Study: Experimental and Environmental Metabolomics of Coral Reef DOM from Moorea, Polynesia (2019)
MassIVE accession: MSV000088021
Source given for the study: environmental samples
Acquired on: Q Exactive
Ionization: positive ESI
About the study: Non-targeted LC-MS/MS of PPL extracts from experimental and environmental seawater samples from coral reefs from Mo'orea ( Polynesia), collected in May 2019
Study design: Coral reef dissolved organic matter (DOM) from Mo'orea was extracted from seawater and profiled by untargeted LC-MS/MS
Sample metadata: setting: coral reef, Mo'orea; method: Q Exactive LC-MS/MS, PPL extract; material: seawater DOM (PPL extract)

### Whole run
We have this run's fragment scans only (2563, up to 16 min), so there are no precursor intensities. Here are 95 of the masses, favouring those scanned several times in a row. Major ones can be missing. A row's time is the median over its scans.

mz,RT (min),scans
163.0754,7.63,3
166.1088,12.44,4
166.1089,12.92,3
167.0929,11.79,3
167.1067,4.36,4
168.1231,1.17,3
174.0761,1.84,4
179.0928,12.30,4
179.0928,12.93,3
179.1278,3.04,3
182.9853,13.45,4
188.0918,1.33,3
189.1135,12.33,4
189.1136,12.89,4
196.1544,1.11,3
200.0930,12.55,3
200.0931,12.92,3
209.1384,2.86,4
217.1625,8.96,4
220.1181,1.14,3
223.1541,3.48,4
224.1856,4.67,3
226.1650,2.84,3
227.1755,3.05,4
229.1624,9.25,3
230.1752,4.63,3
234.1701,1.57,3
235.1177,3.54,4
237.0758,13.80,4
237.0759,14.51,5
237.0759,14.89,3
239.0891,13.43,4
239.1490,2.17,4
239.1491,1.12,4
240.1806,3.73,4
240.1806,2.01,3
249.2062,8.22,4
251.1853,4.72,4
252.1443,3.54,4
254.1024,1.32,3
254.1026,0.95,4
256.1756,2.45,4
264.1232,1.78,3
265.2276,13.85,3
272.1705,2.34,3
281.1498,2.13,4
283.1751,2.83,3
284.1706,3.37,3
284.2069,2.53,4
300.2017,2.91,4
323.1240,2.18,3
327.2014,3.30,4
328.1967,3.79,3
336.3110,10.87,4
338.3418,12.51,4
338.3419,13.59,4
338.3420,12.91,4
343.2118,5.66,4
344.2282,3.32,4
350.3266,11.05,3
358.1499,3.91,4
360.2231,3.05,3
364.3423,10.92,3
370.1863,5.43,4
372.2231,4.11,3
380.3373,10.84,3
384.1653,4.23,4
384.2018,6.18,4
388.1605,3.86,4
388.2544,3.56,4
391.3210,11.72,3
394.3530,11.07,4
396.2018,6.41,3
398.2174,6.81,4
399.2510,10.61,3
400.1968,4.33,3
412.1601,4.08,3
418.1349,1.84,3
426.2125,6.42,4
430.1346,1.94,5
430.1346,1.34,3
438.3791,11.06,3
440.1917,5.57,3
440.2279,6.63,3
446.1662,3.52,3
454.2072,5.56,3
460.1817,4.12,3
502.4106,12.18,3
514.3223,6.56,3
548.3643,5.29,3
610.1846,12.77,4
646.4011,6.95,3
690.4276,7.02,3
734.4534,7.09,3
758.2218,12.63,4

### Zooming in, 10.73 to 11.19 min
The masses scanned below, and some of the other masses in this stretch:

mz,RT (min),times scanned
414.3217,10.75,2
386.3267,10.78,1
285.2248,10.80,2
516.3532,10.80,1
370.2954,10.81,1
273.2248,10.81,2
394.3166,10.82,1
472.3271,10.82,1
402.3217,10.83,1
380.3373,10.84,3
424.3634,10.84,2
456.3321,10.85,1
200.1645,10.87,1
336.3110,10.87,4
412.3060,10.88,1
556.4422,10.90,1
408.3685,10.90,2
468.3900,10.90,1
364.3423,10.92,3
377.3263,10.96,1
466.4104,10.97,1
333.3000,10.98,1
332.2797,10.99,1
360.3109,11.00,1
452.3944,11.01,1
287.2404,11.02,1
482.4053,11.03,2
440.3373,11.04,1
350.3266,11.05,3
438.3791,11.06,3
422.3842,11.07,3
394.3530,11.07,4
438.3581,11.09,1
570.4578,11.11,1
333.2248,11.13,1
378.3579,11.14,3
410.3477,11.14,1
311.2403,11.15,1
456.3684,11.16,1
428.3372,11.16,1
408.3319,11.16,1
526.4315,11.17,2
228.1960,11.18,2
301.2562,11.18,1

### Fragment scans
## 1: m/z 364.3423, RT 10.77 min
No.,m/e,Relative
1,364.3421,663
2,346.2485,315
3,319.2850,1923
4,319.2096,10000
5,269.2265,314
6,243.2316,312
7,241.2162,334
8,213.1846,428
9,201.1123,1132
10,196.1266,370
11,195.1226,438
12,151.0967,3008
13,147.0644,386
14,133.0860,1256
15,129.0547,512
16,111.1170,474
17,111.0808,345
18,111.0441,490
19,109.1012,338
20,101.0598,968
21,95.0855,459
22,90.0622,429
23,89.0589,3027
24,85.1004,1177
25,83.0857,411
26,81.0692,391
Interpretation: Ion formula probably C20H46NO4+.

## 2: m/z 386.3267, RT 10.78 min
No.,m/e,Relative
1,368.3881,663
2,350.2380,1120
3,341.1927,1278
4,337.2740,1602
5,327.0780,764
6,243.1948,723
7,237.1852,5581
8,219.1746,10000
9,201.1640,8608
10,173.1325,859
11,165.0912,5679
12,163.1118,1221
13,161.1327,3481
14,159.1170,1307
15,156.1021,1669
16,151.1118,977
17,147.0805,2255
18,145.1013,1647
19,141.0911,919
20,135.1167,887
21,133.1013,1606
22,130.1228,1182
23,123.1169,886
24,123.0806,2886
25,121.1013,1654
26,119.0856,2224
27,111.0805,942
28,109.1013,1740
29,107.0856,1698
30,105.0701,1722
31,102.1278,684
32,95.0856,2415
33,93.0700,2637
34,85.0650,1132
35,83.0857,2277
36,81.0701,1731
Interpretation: Ion C22H44NO4+, likely [M+NH4]+ of C22H40O4; structure open. This scan alone may not settle the call. (p = 0.91).
Assigned peaks:
81.0701: C6H9+
83.0857: C6H11+
85.0650: C5H9O+
93.0700: C7H9+
95.0856: C7H11+
105.0701: C8H9+
107.0856: C8H11+
109.1013: C8H13+
111.0805: C7H11O+
119.0856: C9H11+
121.1013: C9H13+
123.0806: C8H11O+
123.1169: C9H15+
133.1013: C10H13+
135.1167: C10H15+
141.0911: C8H13O2+
145.1013: C11H13+
147.0805: C10H11O+
151.1118: C10H15O+
156.1021: C8H14NO2+
159.1170: C12H15+
161.1327: C12H17+
163.1118: C11H15O+
165.0912: C10H13O2+
173.1325: C13H17+
201.1640: C15H21+
243.1948: C14H27O3+
337.2740: C21H37O3+

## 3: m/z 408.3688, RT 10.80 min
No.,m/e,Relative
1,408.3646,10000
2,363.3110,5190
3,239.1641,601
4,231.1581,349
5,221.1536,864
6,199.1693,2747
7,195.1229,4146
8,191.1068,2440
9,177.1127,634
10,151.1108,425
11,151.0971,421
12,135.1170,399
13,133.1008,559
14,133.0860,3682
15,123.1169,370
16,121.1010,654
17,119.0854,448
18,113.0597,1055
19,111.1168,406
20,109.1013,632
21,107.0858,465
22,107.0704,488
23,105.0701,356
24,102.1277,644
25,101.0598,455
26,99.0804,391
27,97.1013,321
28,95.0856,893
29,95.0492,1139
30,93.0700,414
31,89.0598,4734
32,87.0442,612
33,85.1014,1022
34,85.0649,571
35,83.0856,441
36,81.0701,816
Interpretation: Precursor loses C2H7N to 363.3110. By mass alone: 135.1170 C10H15+, 133.1008 C10H13+, 133.0860 C6H13O3+, 123.1169 C9H15+, 121.1010 C9H13+, 119.0854 C9H11+, 113.0597 C6H9O2+, 111.1168 C8H15+, 109.1013 C8H13+, 107.0858 C8H11+, 107.0704 C4H11O3+, 105.0701 C8H9+, 102.1277 C6H16N+, 101.0598 C5H9O2+, 99.0804 C6H11O+, 97.1013 C7H13+, 95.0856 C7H11+, 95.0492 C6H7O+, 93.0700 C7H9+, 89.0598 C4H9O2+, 87.0442 C4H7O2+, 85.1014 C6H13+, 85.0649 C5H9O+, 83.0856 C6H11+, 81.0701 C6H9+. Often a marker: 133.0860 (polyethylene glycol unit), 89.0598 (polyethylene glycol unit); isomers are possible.

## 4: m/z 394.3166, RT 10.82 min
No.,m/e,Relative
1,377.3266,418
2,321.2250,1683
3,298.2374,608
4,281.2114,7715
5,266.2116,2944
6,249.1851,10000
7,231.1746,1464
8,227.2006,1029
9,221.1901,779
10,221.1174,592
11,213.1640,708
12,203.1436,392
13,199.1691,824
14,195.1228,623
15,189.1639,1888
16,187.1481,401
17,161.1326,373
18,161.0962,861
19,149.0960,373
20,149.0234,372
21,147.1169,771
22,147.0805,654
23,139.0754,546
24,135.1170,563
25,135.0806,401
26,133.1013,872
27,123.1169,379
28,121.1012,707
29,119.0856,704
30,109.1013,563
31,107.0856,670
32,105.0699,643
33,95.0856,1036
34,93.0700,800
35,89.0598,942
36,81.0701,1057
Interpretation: Composition C20H44NO6+; not identified further. This scan alone may not settle the call.

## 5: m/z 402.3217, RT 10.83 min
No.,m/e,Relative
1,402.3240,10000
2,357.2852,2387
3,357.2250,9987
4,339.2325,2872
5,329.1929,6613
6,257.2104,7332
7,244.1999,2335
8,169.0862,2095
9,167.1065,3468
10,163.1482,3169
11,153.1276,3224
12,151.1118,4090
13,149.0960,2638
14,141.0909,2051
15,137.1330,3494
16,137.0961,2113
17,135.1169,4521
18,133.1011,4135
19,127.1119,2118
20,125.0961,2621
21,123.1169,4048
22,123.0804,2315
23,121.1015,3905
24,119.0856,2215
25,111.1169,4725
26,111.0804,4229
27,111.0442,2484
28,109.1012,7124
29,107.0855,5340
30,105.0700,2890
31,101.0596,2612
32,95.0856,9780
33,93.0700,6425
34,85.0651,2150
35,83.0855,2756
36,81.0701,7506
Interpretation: Ion formula probably C22H44NO5+. (p = 0.51).
Assigned peaks:
81.0701: C6H9+
83.0855: C6H11+
85.0651: C5H9O+
93.0700: C7H9+
95.0856: C7H11+
101.0596: C5H9O2+
105.0700: C8H9+
107.0855: C8H11+
109.1012: C8H13+
111.0442: C6H7O2+
111.0804: C7H11O+
111.1169: C8H15+
119.0856: C9H11+
121.1015: C9H13+
123.0804: C8H11O+
123.1169: C9H15+
125.0961: C8H13O+
127.1119: C8H15O+
133.1011: C10H13+
135.1169: C10H15+
137.0961: C9H13O+
137.1330: C10H17+
141.0909: C8H13O2+
149.0960: C10H13O+
151.1118: C10H15O+
153.1276: C10H17O+
163.1482: C12H19+
167.1065: C10H15O2+
169.0862: C9H13O3+
257.2104: C15H29O3+
402.3240: C22H44NO5+ (precursor)

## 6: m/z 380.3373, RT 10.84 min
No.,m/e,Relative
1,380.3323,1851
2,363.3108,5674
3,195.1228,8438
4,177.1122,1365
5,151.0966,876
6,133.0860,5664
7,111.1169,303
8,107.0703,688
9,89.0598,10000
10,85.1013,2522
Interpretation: [M+NH4]+ of C20H42O5; probably 3,6,9,12-Tetraoxatetracosan-1-ol, CCCCCCCCCCCCOCCOCCOCCOCCO or a near isomer. (p = 0.83). Class: Organooxygen compounds.
Assigned peaks:
85.1013: C6H13+
107.0703: C4H11O3+
151.0966: C6H15O4+
195.1228: C8H19O5+
363.3108: C20H43O5+

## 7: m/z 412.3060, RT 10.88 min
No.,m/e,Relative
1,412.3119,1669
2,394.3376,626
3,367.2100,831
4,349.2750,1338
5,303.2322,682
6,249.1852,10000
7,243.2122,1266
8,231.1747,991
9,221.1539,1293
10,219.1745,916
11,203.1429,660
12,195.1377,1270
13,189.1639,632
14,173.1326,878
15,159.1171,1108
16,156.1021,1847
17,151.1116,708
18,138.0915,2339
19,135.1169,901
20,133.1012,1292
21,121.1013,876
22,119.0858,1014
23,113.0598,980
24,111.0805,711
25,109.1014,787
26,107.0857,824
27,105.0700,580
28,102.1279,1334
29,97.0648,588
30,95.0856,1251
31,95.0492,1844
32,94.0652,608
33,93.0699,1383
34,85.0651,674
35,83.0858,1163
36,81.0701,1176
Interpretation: Ion formula probably C23H42NO5+. (p = 0.75).
Assigned peaks:
81.0701: C6H9+
83.0858: C6H11+
85.0651: C5H9O+
93.0699: C7H9+
95.0492: C6H7O+
95.0856: C7H11+
97.0648: C6H9O+
105.0700: C8H9+
107.0857: C8H11+
109.1014: C8H13+
111.0805: C7H11O+
113.0598: C6H9O2+
119.0858: C9H11+
121.1013: C9H13+
133.1012: C10H13+
135.1169: C10H15+
151.1116: C10H15O+
156.1021: C8H14NO2+
159.1171: C12H15+
173.1326: C13H17+
189.1639: C14H21+
195.1377: C12H19O2+
203.1429: C14H19O+
219.1745: C15H23O+
221.1539: C14H21O2+
249.1852: C16H25O2+
303.2322: C20H31O2+
349.2750: C22H37O3+

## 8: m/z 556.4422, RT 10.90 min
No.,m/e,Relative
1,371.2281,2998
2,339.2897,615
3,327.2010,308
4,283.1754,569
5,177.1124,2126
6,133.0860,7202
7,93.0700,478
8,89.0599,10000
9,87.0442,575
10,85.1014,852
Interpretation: [M+NH4]+ of C28H58O9; probably Octaethylene glycol monododecyl ether, CCCCCCCCCCCCOCCOCCOCCOCCOCCOCCOCCOCCO or a near isomer. (p = 0.73). Class: Organooxygen compounds.
Assigned peaks:
85.1014: C6H13+
87.0442: C4H7O2+
89.0599: C4H9O2+
93.0700: C7H9+
133.0860: C6H13O3+
177.1124: C8H17O4+
283.1754: C12H27O7+
371.2281: C16H35O9+

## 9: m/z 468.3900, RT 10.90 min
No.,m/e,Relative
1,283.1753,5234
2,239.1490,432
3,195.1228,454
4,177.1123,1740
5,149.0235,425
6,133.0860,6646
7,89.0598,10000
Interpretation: Ion C24H54NO7+, likely [M+NH4]+ of C24H50O7; structure open. (p = 0.84).
Assigned peaks:
195.1228: C8H19O5+
239.1490: C10H23O6+
283.1753: C12H27O7+
Chance of each structure for C24H50O7 [M+NH4]+:
Hexaethylene glycol monododecyl ether, CCCCCCCCCCCCOCCOCCOCCOCCOCCOCCO 0.38
CCCCCCCCCCC(C)OCCOCCOCCOCCOCCOCCO (in silico) 0.05
other 0.57

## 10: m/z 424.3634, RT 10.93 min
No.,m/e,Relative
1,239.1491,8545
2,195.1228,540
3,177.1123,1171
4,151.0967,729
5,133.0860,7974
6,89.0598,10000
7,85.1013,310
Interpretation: [M+NH4]+ of C22H46O6; probably Laureth-5, CCCCCCCCCCCCOCCOCCOCCOCCOCCO or a near isomer. (p = 0.80).
Assigned peaks:
151.0967: C6H15O4+
195.1228: C8H19O5+
239.1491: C10H23O6+

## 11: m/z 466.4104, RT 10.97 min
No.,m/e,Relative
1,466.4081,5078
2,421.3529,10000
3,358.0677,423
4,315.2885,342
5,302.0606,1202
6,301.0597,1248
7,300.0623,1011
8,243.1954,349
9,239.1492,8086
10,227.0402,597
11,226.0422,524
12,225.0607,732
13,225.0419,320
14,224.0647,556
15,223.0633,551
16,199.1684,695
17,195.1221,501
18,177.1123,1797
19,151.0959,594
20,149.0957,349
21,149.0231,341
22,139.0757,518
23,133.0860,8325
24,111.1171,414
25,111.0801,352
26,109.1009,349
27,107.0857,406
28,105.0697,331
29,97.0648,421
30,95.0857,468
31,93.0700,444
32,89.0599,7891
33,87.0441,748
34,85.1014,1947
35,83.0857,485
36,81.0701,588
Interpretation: Tentatively CCCCCCCCCCCCCCCOCCOCCOCCOCCOCCO or a related isomer (C25H52O6, [M+NH4]+). (p = 0.52).
Assigned peaks:
81.0701: C6H9+
83.0857: C6H11+
85.1014: C6H13+
87.0441: C4H7O2+
93.0700: C7H9+
95.0857: C7H11+
97.0648: C6H9O+
107.0857: C8H11+
111.1171: C8H15+
139.0757: C8H11O2+
151.0959: C6H15O4+
195.1221: C8H19O5+
239.1492: C10H23O6+
421.3529: C23H49O6+
466.4081: C25H56NO6+ (precursor)
Chance of each structure for C25H52O6 [M+NH4]+:
CCCCCCCCCCCCCCCOCCOCCOCCOCCOCCO 0.27
other 0.73

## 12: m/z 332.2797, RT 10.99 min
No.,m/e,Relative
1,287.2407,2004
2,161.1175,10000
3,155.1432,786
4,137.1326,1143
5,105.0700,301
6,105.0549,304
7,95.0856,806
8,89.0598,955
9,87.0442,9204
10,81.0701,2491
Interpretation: Ion C18H38NO4+, likely [M+NH4]+ of C18H34O4; structure open. (p = 0.87).
Assigned peaks:
81.0701: C6H9+
87.0442: C4H7O2+
95.0856: C7H11+
137.1326: C10H17+
155.1432: C10H19O+
161.1175: C8H17O3+

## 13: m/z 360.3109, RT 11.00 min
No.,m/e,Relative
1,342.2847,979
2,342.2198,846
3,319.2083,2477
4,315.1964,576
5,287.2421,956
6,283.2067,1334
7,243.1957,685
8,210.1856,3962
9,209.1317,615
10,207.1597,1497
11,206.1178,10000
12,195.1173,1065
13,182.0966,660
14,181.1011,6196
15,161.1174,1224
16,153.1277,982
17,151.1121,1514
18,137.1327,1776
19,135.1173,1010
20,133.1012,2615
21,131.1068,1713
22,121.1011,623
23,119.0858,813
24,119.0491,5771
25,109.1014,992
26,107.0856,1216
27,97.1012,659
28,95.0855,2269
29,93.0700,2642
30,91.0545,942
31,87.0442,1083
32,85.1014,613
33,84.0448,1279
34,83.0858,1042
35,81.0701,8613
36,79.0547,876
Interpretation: Ion formula probably C20H42NO4+. Another ion of the same compound would help confirm this. (p = 0.63).
Assigned peaks:
79.0547: C6H7+
81.0701: C6H9+
83.0858: C6H11+
84.0448: C4H6NO+
85.1014: C6H13+
87.0442: C4H7O2+
91.0545: C7H7+
93.0700: C7H9+
95.0855: C7H11+
97.1012: C7H13+
107.0856: C8H11+
109.1014: C8H13+
119.0491: C8H7O+
119.0858: C9H11+
121.1011: C9H13+
131.1068: C7H15O2+
133.1012: C10H13+
135.1173: C10H15+
137.1327: C10H17+
151.1121: C10H15O+
153.1277: C10H17O+
161.1174: C8H17O3+
207.1597: C10H23O4+
243.1957: C14H27O3+

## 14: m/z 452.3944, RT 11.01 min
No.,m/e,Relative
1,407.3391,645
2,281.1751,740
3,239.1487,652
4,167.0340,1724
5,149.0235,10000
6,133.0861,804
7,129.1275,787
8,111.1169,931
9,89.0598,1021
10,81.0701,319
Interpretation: Ion C24H54NO6+, likely [M+NH4]+ of C24H50O6; structure open.

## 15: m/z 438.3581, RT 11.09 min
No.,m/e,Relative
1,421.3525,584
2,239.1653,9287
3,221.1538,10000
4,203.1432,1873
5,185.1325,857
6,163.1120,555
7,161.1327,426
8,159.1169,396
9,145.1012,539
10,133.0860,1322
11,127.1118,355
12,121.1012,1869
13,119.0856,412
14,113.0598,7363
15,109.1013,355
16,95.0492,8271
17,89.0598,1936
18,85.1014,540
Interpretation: Ion formula probably C26H48NO4+. (p = 0.66).
Assigned peaks:
85.1014: C6H13+
95.0492: C6H7O+
113.0598: C6H9O2+
119.0856: C9H11+
121.1012: C9H13+
145.1012: C11H13+
161.1327: C12H17+
163.1120: C11H15O+
185.1325: C14H17+
203.1432: C14H19O+
221.1538: C14H21O2+
239.1653: C14H23O3+

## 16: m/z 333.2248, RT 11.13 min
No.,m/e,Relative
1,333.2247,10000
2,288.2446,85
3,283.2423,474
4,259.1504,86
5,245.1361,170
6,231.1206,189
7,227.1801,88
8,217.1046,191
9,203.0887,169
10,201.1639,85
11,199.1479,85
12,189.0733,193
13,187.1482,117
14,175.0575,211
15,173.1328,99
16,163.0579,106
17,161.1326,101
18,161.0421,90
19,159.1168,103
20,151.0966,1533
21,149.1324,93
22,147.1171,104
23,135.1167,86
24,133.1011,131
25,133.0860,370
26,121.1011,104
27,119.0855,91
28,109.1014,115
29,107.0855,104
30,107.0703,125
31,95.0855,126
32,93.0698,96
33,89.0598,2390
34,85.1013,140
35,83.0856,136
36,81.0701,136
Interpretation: By mass alone: 151.0966 C6H15O4+, 133.1011 C10H13+, 133.0860 C6H13O3+, 107.0703 C4H11O3+, 95.0855 C7H11+, 89.0598 C4H9O2+, 85.1013 C6H13+, 83.0856 C6H11+, 81.0701 C6H9+. Often a marker: 133.0860 (polyethylene glycol unit), 89.0598 (polyethylene glycol unit); isomers are possible.

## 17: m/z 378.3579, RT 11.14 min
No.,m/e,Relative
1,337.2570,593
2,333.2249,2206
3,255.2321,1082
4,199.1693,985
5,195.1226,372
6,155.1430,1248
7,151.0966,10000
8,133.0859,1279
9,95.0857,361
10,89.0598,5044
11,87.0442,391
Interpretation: Tentatively 2-[2-(2-pentadecoxyethoxy)ethoxy]ethanol, CCCCCCCCCCCCCCCOCCOCCOCCO or a related isomer (C21H44O4, [M+NH4]+). (p = 0.52).
Assigned peaks:
151.0966: C6H15O4+
155.1430: C10H19O+
199.1693: C12H23O2+

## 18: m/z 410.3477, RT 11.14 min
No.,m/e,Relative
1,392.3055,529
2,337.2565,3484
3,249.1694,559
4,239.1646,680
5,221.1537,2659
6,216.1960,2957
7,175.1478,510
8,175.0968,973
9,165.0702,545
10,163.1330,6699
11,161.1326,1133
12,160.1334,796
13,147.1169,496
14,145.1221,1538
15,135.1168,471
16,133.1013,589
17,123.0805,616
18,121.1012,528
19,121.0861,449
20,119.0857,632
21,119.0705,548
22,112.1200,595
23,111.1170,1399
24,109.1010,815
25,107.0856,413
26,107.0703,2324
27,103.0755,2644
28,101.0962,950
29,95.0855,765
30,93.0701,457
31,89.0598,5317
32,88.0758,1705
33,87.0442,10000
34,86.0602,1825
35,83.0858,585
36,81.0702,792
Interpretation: Composition C21H48NO6+; not identified further. (p = 0.94). Class: Organooxygen compounds. This scan alone may not settle the call.
Assigned peaks:
81.0702: C6H9+
83.0858: C6H11+
87.0442: C4H7O2+
93.0701: C7H9+
95.0855: C7H11+
101.0962: C6H13O+
103.0755: C5H11O2+
107.0703: C4H11O3+
107.0856: C8H11+
109.1010: C8H13+
111.1170: C8H15+
119.0705: C5H11O3+
119.0857: C9H11+
121.0861: C5H13O3+
121.1012: C9H13+
123.0805: C8H11O+
133.1013: C10H13+
135.1168: C10H15+
145.1221: C8H17O2+
147.1169: C11H15+
160.1334: C8H18NO2+
161.1326: C12H17+
163.1330: C8H19O3+
175.0968: C8H15O4+
175.1478: C13H19+
216.1960: C12H26NO2+
221.1537: C14H21O2+

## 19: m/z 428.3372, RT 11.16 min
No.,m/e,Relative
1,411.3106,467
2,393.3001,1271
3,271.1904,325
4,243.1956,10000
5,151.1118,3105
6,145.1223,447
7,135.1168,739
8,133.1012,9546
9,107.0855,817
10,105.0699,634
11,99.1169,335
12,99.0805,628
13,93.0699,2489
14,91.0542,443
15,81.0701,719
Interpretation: Ion C24H46NO5+, likely [M+NH4]+ of C24H42O5; structure open. (p = 0.99).
Assigned peaks:
81.0701: C6H9+
91.0542: C7H7+
93.0699: C7H9+
99.0805: C6H11O+
105.0699: C8H9+
107.0855: C8H11+
133.1012: C10H13+
135.1168: C10H15+
145.1223: C8H17O2+
151.1118: C10H15O+
243.1956: C14H27O3+
393.3001: C24H41O4+
411.3106: C24H43O5+

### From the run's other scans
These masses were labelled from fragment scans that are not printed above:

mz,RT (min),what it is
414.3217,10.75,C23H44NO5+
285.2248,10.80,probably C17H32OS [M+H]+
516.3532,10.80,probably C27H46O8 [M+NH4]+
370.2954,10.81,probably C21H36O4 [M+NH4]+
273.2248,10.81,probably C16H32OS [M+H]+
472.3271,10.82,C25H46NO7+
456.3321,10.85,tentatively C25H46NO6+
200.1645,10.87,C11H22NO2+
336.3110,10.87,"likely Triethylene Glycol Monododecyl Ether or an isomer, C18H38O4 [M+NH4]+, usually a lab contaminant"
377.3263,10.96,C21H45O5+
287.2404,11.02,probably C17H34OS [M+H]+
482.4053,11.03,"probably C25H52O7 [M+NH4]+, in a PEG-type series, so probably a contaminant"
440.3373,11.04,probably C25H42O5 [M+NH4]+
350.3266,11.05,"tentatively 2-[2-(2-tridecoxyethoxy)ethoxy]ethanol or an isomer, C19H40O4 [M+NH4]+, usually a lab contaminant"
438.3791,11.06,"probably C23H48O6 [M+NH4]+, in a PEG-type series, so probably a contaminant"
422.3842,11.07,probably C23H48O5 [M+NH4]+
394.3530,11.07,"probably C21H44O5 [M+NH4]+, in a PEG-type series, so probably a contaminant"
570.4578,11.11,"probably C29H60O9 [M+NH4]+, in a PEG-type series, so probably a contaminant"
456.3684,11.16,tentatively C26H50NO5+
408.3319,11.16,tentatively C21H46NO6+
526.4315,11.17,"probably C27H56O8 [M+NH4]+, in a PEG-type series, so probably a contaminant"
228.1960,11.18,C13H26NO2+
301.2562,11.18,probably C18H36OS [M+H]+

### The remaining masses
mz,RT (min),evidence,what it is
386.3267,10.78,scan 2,probably C22H40O4 [M+NH4]+
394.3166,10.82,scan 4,probably C20H44NO6+
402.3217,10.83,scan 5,tentatively C22H44NO5+
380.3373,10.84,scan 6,"likely 3,6,9,12-Tetraoxatetracosan-1-ol or an isomer, C20H42O5 [M+NH4]+, usually a lab contaminant"
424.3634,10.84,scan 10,"likely Laureth-5 or an isomer, C22H46O6 [M+NH4]+, usually a lab contaminant"
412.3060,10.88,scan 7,tentatively C23H42NO5+
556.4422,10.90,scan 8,"likely Octaethylene glycol monododecyl ether or an isomer, C28H58O9 [M+NH4]+, usually a lab contaminant"
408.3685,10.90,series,"likely an ethoxylated polymer, one of a series with steps of C2H4O"
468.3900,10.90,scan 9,"probably C24H50O7 [M+NH4]+, in a PEG-type series, so probably a contaminant"
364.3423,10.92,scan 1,"tentatively C20H46NO4+, in a PEG-type series, so probably a contaminant"
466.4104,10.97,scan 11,"tentatively CCCCCCCCCCCCCCCOCCOCCOCCOCCOCCO or an isomer, C25H52O6 [M+NH4]+, usually a lab contaminant"
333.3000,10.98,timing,"probably [M+H]+ of the molecule that gives 350.3266 (tentatively 2-[2-(2-tridecoxyethoxy)ethoxy]ethanol or an isomer), usually a lab contaminant"
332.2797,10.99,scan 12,probably C18H34O4 [M+NH4]+
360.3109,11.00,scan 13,tentatively C20H42NO4+
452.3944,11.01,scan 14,"probably C24H50O6 [M+NH4]+, in a PEG-type series, so probably a contaminant"
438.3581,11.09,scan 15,tentatively C26H48NO4+
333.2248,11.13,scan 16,not assigned
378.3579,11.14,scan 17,"tentatively 2-[2-(2-pentadecoxyethoxy)ethoxy]ethanol or an isomer, C21H44O4 [M+NH4]+, usually a lab contaminant"
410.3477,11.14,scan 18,probably C21H48NO6+
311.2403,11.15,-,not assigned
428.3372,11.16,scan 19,probably C24H42O5 [M+NH4]+

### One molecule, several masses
- At 11.05 min, 2 masses probably come from one molecule, tentatively 2-[2-(2-tridecoxyethoxy)ethoxy]ethanol or an isomer (C19H40O4), usually a lab contaminant: 350.3266 [M+NH4]+ and 333.3000 [M+H]+.